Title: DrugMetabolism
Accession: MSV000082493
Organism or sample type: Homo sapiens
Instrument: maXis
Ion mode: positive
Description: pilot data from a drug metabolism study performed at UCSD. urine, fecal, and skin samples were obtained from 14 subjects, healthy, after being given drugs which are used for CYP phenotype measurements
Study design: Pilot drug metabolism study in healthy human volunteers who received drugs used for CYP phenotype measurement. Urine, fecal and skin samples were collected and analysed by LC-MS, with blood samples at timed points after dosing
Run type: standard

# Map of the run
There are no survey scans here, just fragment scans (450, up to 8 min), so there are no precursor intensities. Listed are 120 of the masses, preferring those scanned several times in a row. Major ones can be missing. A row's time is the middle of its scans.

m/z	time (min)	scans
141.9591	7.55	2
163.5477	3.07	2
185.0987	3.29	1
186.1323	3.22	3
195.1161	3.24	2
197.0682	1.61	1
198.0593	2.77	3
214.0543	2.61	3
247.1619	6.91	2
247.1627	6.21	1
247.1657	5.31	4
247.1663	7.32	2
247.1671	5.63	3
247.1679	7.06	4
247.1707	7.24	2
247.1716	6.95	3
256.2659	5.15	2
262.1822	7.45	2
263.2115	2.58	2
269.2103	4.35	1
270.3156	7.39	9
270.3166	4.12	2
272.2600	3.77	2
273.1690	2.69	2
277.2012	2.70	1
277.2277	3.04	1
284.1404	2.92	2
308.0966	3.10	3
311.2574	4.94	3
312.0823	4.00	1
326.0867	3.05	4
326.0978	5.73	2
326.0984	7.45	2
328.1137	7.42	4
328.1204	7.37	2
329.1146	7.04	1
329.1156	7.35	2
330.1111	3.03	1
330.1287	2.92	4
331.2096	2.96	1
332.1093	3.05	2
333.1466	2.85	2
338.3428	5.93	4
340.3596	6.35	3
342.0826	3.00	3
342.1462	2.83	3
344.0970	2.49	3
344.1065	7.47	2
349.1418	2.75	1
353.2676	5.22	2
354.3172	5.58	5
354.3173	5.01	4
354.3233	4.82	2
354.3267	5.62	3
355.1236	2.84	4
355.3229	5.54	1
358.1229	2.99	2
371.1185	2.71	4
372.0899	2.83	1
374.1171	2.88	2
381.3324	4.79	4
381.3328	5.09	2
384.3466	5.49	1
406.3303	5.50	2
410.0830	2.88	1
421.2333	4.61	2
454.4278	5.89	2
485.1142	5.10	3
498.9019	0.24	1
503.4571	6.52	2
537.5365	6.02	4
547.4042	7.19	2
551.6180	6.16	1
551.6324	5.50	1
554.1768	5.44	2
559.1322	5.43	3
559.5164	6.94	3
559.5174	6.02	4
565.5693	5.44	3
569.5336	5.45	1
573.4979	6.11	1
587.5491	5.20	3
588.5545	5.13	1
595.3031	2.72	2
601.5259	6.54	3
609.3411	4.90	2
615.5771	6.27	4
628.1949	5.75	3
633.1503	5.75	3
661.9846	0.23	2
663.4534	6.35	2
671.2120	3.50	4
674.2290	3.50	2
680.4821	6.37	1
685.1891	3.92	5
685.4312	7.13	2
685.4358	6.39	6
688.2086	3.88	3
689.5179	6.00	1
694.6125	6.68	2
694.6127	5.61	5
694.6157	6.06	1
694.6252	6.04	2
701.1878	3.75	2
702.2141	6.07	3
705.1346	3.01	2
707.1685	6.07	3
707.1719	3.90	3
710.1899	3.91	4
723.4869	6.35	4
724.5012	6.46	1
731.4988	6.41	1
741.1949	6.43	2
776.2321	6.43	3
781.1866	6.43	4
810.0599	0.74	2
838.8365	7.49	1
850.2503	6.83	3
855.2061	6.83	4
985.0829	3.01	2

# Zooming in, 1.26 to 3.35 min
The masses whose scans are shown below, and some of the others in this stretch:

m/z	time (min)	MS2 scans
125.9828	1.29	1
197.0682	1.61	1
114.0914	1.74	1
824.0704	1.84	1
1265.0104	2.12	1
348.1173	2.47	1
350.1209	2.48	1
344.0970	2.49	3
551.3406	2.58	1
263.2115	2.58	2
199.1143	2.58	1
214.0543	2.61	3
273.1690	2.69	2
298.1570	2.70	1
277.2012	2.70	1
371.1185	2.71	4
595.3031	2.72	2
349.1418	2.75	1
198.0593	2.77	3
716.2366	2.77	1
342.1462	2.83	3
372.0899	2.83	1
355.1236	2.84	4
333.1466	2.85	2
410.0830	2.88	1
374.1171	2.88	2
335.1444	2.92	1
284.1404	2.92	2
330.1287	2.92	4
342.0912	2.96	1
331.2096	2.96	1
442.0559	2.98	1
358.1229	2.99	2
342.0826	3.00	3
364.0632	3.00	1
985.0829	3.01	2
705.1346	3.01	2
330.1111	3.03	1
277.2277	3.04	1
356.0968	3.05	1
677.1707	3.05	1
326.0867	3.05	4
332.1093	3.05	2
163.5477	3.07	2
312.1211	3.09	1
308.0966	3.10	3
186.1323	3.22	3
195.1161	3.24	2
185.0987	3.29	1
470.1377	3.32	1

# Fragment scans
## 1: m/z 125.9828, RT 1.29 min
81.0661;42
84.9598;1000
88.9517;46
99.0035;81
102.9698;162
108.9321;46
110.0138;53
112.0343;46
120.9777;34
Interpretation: Probably not a sample metabolite as such: calcium adduct ion, CaC3H4NO2+. Confidence 0.89.

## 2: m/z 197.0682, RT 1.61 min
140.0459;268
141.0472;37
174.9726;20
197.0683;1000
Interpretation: Best ion formula, uncertain: C5H14N2O4P+. Confidence 0.51.
Annotated peaks: 140.0459: C3H11NO3P+ (loss of C2H3NO); 197.0683: C5H14N2O4P+ precursor

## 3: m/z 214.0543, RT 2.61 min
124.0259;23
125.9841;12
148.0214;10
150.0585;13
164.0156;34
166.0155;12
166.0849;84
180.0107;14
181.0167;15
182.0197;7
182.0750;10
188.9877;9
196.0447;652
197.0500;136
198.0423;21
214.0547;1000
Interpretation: Best ion formula, uncertain: C9H12NO3S+. This scan alone may not settle the call.

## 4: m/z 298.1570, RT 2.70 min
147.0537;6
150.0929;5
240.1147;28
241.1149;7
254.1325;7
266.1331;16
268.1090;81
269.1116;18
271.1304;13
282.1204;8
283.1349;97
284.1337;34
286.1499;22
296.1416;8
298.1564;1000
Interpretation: Best ion formula, uncertain: C17H20N3O2+. This scan alone may not settle the call.

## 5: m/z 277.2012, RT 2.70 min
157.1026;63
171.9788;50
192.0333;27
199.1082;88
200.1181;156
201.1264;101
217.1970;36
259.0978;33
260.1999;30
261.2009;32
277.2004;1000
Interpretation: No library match. Ranked ion formulas (unconfirmed): C15H25N4O+ 0.11.

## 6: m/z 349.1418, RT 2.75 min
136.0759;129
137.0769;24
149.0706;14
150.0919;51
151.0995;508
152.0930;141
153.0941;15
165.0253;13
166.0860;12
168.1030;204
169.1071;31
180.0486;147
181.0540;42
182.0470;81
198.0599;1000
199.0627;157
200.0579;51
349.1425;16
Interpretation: Best ion formula, uncertain: C20H22NaO4+. This ion alone may not settle the call. Some main peaks are unassigned, so the spectrum may be mixed.

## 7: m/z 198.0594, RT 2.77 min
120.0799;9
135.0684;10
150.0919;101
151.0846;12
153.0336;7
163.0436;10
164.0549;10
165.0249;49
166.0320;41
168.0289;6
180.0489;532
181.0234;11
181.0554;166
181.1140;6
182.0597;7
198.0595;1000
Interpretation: C9H12NO2S+; most likely C9H11NO2S as [M+H]+. No structure assigned. Confidence 0.84.
Annotated peaks: 150.0919: C9H12NO+ (loss of OS); 166.0320: C8H8NOS+ (loss of CH4O); 180.0489: C9H10NOS+ (loss of H2O); 198.0595: C9H12NO2S+ precursor

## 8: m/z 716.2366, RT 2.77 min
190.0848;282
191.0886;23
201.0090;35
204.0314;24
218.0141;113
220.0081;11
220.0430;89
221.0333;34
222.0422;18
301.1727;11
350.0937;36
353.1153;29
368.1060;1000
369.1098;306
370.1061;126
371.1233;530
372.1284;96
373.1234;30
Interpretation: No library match. Ranked ion formulas (unconfirmed): C24H47NO21P+ 0.10.

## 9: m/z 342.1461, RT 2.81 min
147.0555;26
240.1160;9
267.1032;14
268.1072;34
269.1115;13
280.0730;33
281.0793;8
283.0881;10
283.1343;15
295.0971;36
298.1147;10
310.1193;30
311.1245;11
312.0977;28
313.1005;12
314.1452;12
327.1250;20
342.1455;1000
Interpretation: Best ion formula, uncertain: C18H20N3O4+. Confidence 0.65.
Annotated peaks: 147.0555: C8H7N2O+; 267.1032: C17H15O3+ (loss of CH5N3O); 268.1072: C15H14N3O2+ (loss of C3H6O2); 280.0730: C15H10N3O3+; 298.1147: C16H16N3O3+ (loss of C2H4O); 310.1193: C17H16N3O3+ (loss of CH4O); 312.0977: C16H14N3O4+ (loss of C2H6); 314.1452: C17H20N3O3+ (loss of CO); 342.1455: C18H20N3O4+ precursor

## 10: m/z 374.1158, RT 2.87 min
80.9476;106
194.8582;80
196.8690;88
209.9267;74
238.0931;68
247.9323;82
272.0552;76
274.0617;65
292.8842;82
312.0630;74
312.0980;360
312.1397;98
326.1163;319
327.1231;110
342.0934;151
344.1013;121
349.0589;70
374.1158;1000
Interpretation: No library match. No formula scored well. Mass differences fit CH2O to 344.1013.

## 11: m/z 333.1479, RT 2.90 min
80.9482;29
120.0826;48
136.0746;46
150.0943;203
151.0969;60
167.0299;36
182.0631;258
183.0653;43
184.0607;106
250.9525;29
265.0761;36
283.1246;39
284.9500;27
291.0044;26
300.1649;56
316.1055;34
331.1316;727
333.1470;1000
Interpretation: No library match. Ranked ion formulas (unconfirmed): C14H25N2O5S+ 0.11.

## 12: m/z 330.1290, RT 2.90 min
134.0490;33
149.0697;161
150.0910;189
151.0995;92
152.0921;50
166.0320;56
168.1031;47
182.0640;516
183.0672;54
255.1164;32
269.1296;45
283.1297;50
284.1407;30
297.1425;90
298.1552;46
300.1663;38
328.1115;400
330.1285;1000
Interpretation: [M+H]+ of C17H19N3O2S, probably Ufiprazole, COc1ccc2nc(SCc3ncc(C)c(OC)c3C)[nH]c2c1. Confidence 0.90.
Annotated peaks: 149.0697: C8H9N2O+ from *c1nc2ccc(OC)cc2[nH]1; 150.0910: C9H12NO+ from *Cc1ncc(C)c(OC)c1C; 166.0320: C8H8NOS+; 182.0640: C9H12NOS+ from *SCc1ncc(C)c(OC)c1C; 269.1296: C16H17N2O2+ (loss of CH3NS); 284.1407: C16H18N3O2+ (loss of CH2S); 298.1552: C17H20N3O2+ (loss of S); 330.1285: C17H20N3O2S+ precursor
Chance of each structure for C17H19N3O2S [M+H]+: 0.90 Ufiprazole, COc1ccc2nc(SCc3ncc(C)c(OC)c3C)[nH]c2c1; 0.10 something else

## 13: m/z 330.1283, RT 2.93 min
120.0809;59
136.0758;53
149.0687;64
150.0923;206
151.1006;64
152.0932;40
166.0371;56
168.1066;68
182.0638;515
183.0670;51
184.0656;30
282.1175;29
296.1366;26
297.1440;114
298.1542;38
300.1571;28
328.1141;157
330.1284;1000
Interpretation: [M+H]+ of C17H19N3O2S, probably Ufiprazole, COc1ccc2nc(SCc3ncc(C)c(OC)c3C)[nH]c2c1. Confidence 0.89.
Annotated peaks: 120.0809: C8H10N+; 136.0758: C8H10NO+ from *c1ncc(C)c(OC)c1C; 149.0687: C8H9N2O+ from *c1nc2ccc(OC)cc2[nH]1; 182.0638: C9H12NOS+ from *SCc1ncc(C)c(OC)c1C; 296.1366: C17H18N3O2+ (loss of H2S); 298.1542: C17H20N3O2+ (loss of S); 330.1284: C17H20N3O2S+ precursor
Chance of each structure for C17H19N3O2S [M+H]+: 0.89 Ufiprazole, COc1ccc2nc(SCc3ncc(C)c(OC)c3C)[nH]c2c1; 0.11 something else

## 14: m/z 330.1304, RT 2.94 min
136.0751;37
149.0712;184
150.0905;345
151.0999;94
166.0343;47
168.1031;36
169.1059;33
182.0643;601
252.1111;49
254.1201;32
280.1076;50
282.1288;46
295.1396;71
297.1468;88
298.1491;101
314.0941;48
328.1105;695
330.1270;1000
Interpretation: [M+H]+ of C17H19N3O2S, probably Ufiprazole, COc1ccc2nc(SCc3ncc(C)c(OC)c3C)[nH]c2c1. Confidence 0.89.
Annotated peaks: 136.0751: C8H10NO+ from *c1ncc(C)c(OC)c1C; 149.0712: C8H9N2O+ from *c1nc2ccc(OC)cc2[nH]1; 150.0905: C9H12NO+ from *Cc1ncc(C)c(OC)c1C; 182.0643: C9H12NOS+ from *SCc1ncc(C)c(OC)c1C; 252.1111: C15H14N3O+ (loss of C2H6OS); 314.0941: C16H16N3O2S+ (loss of CH4); 330.1270: C17H20N3O2S+ precursor
Chance of each structure for C17H19N3O2S [M+H]+: 0.89 Ufiprazole, COc1ccc2nc(SCc3ncc(C)c(OC)c3C)[nH]c2c1; 0.11 something else

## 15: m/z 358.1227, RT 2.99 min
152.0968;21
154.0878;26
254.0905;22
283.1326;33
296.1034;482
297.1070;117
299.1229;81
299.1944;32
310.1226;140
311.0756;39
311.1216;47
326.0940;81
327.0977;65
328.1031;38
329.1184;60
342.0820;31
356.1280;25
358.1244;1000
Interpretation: Best ion formula, uncertain: C18H20N3O3S+.

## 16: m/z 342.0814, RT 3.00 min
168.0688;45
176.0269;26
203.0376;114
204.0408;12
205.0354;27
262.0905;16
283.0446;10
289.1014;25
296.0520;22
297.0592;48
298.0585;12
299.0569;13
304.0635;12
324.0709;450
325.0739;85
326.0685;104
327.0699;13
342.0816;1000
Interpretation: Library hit: alpha-Hydroxymidazolam; C18H13ClFN3O; [M+H]+; c12cnc(CO)n1-c1ccc(Cl)cc1C(c1ccccc1F)=NC2.
Annotated peaks: 283.0446: C16H9ClFN2+ (loss of C2H5NO); 297.0592: C17H11ClFN2+ (loss of CH3NO); 324.0709: C18H12ClFN3+ (loss of H2O); 342.0816: C18H14ClFN3O+ precursor

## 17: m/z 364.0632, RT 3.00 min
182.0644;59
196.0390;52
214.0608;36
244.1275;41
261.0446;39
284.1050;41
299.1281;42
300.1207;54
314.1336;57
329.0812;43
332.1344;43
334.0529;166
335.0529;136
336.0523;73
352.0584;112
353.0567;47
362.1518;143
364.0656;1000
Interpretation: Appears at about the same time as scan 16, and together they fit one molecule, C18H13ClFN3O, as [M+H]+ there and [M+Na]+ here. Going by this scan only: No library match. No formula scored well. Mass differences fit CH2O to 334.0529, SO3 to 284.1050.

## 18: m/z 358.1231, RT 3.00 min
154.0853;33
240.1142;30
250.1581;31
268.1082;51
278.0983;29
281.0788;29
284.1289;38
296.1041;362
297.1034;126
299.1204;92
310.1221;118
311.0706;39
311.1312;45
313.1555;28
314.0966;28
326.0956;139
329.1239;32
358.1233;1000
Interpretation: Best ion formula, uncertain: C18H20N3O3S+.

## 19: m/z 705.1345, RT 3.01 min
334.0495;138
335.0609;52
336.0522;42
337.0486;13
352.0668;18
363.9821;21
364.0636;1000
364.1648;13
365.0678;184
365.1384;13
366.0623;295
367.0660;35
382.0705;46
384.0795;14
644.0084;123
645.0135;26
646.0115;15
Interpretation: Comes out with scan 16, and the two masses fit one molecule, C18H13ClFN3O, as [M+H]+ there and [2M+Na]+ here. [2M+Na]+ of C18H13ClFN3O, probably alpha-Hydroxymidazolam, OCc1ncc2n1-c1ccc(Cl)cc1C(c1ccccc1F)=NC2. This ion alone may not settle the call. Confidence 0.85.

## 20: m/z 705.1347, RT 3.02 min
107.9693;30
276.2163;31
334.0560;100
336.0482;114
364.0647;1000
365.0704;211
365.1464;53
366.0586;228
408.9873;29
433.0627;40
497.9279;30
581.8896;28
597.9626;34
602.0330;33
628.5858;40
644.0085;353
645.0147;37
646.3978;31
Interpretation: Appears at about the same time as scan 16, and together they fit one molecule, C18H13ClFN3O, as [M+H]+ there and [2M+Na]+ here. [2M+Na]+ of C18H13ClFN3O, probably alpha-Hydroxymidazolam, OCc1ncc2n1-c1ccc(Cl)cc1C(c1ccccc1F)=NC2. Confidence 0.85. Class: Benzodiazepines. This ion alone may not settle the call.

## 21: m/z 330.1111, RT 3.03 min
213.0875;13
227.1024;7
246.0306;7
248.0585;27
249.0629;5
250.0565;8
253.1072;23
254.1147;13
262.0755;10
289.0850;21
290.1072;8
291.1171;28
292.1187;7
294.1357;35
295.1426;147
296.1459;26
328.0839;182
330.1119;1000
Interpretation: C16H17ClN5O+; most likely C16H16ClN5O as [M+H]+. No structure assigned. Confidence 0.75.
Annotated peaks: 248.0585: C12H11ClN3O+ (loss of C4H6N2); 253.1072: C14H13N4O+ (loss of C2H4ClN); 262.0755: C13H13ClN3O+ (loss of C3H4N2); 289.0850: C14H14ClN4O+ (loss of C2H3N); 290.1072: C15H17ClN3O+ (loss of CN2); 294.1357: C16H16N5O+ (loss of HCl); 330.1119: C16H17ClN5O+ precursor

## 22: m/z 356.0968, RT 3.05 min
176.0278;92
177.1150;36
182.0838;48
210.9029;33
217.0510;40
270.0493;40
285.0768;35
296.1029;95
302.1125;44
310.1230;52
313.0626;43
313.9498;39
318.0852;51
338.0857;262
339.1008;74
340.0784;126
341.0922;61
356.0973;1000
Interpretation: C19H16ClFN3O+; most likely C19H15ClFN3O as [M+H]+. No structure assigned.

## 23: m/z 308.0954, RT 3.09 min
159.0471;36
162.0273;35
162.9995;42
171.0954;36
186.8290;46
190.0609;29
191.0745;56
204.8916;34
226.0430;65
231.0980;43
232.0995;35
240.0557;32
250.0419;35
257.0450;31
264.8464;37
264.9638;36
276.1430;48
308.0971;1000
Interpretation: Best ion formula, uncertain: C18H15ClN3+. This scan alone may not settle the call.

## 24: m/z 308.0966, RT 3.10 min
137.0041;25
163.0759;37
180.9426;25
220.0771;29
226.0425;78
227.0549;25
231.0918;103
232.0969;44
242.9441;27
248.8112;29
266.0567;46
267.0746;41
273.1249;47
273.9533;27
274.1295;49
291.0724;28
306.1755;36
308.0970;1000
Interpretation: [M+H]+ of C18H14ClN3; best candidate, uncertain: Cc1ncc2n1-c1ccc(Cl)cc1C(c1ccccc1)=NC2.

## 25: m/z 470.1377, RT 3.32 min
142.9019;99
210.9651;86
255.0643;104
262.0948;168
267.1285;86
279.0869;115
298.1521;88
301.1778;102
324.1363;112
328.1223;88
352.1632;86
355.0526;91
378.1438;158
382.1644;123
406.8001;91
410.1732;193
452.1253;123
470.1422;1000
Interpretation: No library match. Ranked ion formulas (unconfirmed): C23H24N3O6S+ 0.17; C20H25FN3O7S+ 0.16. Mass differences fit H2O to 452.1253.

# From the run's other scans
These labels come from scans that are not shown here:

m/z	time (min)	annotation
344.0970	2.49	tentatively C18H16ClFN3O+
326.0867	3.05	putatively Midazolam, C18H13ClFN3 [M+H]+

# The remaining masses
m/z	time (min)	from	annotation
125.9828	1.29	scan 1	probably a calcium adduct ion
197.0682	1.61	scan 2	tentatively C5H14N2O4P+
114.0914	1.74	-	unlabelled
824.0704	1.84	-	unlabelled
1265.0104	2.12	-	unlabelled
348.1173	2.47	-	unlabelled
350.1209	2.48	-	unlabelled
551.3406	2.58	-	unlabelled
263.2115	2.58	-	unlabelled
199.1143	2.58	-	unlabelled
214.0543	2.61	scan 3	tentatively C9H12NO3S+
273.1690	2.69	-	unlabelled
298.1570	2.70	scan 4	tentatively C17H20N3O2+
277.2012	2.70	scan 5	unlabelled
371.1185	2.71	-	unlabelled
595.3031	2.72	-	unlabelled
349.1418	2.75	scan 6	tentatively C20H22NaO4+ (the spectrum may be mixed)
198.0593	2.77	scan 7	probably C9H11NO2S [M+H]+
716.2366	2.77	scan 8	unlabelled
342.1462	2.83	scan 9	tentatively C18H20N3O4+
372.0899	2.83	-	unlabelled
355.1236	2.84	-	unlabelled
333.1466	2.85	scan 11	unlabelled
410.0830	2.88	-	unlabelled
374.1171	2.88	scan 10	unlabelled
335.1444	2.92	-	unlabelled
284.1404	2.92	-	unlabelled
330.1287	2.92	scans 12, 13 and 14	likely Ufiprazole, C17H19N3O2S [M+H]+
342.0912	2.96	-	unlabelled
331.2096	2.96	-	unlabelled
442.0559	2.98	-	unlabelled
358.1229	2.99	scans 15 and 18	tentatively C18H20N3O3S+
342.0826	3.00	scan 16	putatively alpha-Hydroxymidazolam, C18H13ClFN3O [M+H]+
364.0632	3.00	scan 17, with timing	probably [M+Na]+ of the molecule that gives 342.0826 (putatively alpha-Hydroxymidazolam)
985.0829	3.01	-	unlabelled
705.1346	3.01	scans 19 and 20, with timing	probably [2M+Na]+ of the molecule that gives 342.0826 (putatively alpha-Hydroxymidazolam)
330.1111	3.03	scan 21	probably C16H16ClN5O [M+H]+
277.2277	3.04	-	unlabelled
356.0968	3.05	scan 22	probably C19H15ClFN3O [M+H]+
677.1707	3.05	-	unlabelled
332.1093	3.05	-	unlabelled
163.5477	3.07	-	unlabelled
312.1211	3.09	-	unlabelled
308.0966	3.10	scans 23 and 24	tentatively Cc1ncc2n1-c1ccc(Cl)cc1C(c1ccccc1)=NC2, C18H14ClN3 [M+H]+
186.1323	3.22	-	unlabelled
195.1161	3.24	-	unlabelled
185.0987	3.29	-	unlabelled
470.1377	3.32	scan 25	unlabelled

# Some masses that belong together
- At 3.00 min, 3 masses probably come from one molecule, putatively alpha-Hydroxymidazolam (C18H13ClFN3O): 342.0826 [M+H]+, 364.0632 [M+Na]+ and 705.1346 [2M+Na]+.